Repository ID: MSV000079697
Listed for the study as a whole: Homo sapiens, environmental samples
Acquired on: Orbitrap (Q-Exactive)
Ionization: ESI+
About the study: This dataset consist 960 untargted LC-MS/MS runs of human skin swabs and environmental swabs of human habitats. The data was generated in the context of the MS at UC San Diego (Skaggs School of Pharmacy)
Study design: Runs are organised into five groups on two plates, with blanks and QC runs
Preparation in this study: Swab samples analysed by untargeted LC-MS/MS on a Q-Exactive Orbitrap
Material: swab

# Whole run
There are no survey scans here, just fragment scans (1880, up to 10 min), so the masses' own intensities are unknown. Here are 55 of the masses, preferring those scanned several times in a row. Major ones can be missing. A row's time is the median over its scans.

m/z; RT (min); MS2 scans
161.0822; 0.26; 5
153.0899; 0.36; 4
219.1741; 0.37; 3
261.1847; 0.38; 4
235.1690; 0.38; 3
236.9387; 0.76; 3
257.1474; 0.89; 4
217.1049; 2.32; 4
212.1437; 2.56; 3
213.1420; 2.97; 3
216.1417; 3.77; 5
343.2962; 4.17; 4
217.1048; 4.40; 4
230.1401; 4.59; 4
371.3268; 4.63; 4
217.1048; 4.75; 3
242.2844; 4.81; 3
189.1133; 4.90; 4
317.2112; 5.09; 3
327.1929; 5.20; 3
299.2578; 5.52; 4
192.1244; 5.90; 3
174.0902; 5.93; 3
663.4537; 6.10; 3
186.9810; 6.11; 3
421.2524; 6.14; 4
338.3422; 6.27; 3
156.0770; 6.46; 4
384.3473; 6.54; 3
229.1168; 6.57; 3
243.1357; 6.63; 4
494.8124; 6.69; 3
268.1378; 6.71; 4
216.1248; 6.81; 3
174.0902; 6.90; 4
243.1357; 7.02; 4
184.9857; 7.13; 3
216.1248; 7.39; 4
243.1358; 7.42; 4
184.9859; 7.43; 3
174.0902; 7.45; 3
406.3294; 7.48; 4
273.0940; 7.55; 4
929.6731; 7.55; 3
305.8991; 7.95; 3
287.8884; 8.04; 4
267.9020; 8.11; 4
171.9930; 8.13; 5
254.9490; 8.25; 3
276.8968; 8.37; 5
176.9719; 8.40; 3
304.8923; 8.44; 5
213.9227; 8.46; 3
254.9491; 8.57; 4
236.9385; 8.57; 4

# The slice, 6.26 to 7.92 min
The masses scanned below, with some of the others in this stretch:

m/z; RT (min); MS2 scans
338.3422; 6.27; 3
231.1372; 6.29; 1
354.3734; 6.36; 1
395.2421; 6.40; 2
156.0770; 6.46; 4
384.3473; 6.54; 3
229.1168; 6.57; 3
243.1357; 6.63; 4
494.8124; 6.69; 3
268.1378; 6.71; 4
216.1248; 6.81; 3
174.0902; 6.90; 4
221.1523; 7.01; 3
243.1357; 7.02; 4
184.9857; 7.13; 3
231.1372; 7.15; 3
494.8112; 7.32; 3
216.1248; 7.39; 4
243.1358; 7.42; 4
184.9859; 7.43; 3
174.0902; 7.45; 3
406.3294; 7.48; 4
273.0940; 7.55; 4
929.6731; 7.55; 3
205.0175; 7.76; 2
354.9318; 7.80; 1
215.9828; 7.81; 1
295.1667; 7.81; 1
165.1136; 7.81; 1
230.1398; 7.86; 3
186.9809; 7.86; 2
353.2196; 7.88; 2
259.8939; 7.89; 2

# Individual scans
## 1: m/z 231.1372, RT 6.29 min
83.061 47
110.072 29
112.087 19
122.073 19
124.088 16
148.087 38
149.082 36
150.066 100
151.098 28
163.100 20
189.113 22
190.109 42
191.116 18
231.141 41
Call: Fragments with one fitting formula: 148.087 C8H10N3+, 112.087 C5H10N3+, 110.072 C5H8N3+, 83.061 C4H7N2+. Formula: undetermined. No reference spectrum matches.

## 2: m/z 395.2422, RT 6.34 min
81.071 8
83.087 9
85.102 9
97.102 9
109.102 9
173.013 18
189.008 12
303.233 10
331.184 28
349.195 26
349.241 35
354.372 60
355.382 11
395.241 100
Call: Fragments with one fitting formula: 109.102 C8H13+, 97.102 C7H13+. Formula: undetermined. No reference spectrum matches.

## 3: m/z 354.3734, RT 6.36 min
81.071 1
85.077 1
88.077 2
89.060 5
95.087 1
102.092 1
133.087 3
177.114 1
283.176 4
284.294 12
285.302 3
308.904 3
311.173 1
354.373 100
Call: C23H48NO+; most likely C23H47NO as [M+H]+. No structure assigned. Confidence 0.98. Likely class: Fatty Acyls.
Ranked candidates for C23H47NO [M+H]+: N-(3-methylbutyl)octadecanamide, CCCCCCCCCCCCCCCCCC(=O)NCCC(C)C: 0.07; amylamine-C18:0, CCCCCCCCCCCCCCCCCC(=O)NCCCCC: 0.05; CCCCCCCCCCCCCCCCCC(=O)NCC(C)CC (in silico): 0.04; other: 0.84
Peaks: 354.373 precursor; 284.294 C18H38NO+; 102.092 C5H12NO+; 95.087 C7H11+; 88.077 C4H10NO+; 81.071 C6H9+

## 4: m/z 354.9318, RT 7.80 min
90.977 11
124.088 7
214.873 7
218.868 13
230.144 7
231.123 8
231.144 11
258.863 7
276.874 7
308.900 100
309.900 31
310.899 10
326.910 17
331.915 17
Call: Likely inorganic or metal-containing ion. Confidence 0.80.

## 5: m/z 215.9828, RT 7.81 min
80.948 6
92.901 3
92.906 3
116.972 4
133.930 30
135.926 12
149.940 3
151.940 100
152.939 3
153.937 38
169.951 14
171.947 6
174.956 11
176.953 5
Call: Likely inorganic or metal-containing ion. Confidence 0.80.

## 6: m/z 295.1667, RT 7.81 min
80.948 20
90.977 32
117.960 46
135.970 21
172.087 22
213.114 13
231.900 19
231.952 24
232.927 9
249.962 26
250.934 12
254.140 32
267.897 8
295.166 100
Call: Tentative composition C16H19N6+. A better scan would help confirm this. Much of the strong signal is not assigned to this ion.

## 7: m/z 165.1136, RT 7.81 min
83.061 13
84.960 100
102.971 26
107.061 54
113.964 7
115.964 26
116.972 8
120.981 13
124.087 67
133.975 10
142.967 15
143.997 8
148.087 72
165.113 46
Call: Tentative composition C8H13N4+. Confidence 0.67.
Peaks: 165.113 precursor; 148.087 C8H10N3+; 124.087 C6H10N3+; 107.061 C6H7N2+; 83.061 C4H7N2+

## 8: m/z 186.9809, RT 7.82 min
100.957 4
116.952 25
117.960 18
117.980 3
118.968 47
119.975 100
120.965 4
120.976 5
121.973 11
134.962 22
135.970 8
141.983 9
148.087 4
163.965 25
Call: Likely inorganic or metal-containing ion. Confidence 0.80.

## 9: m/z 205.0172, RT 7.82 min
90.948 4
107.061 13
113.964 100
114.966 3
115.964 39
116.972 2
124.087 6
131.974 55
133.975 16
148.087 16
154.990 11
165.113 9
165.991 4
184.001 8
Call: Reads as iron adduct ion (FeC7H9N4+). Confidence 0.77.

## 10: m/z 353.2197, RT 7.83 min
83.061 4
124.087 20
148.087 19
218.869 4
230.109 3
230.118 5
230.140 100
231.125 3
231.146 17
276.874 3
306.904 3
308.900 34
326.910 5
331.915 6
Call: Reads as magnesium adduct ion (MgC13H35N3O4S+). Confidence 0.71.

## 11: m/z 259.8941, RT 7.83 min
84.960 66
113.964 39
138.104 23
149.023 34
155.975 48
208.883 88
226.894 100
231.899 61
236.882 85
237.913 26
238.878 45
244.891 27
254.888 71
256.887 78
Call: Likely inorganic or metal-containing ion. Confidence 0.80.

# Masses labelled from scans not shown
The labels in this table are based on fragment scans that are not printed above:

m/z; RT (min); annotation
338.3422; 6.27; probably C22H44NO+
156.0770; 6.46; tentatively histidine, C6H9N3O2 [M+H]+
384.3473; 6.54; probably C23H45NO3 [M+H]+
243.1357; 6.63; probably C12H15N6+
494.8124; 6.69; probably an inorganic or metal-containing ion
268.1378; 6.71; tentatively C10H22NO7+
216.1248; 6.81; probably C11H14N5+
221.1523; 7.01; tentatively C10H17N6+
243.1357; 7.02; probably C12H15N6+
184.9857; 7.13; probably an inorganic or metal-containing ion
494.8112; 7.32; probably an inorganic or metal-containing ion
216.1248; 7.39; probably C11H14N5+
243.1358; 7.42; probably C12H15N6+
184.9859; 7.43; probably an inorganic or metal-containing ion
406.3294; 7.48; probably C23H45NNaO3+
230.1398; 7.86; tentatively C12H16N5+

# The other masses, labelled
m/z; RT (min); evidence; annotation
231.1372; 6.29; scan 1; unknown
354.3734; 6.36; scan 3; probably C23H47NO [M+H]+
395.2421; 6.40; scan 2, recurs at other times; unknown (perhaps background, or a peak's tail)
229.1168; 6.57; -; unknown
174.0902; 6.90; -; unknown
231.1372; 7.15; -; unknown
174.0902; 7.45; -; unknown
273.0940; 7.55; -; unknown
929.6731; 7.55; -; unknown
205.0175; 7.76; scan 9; probably an iron adduct ion
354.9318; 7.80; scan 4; probably an inorganic or metal-containing ion
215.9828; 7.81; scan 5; probably an inorganic or metal-containing ion
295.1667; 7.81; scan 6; tentatively C16H19N6+ (the spectrum may be mixed)
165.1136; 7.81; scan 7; tentatively C8H13N4+
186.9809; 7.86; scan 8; probably an inorganic or metal-containing ion
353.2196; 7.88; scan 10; probably a magnesium adduct ion
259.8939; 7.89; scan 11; probably an inorganic or metal-containing ion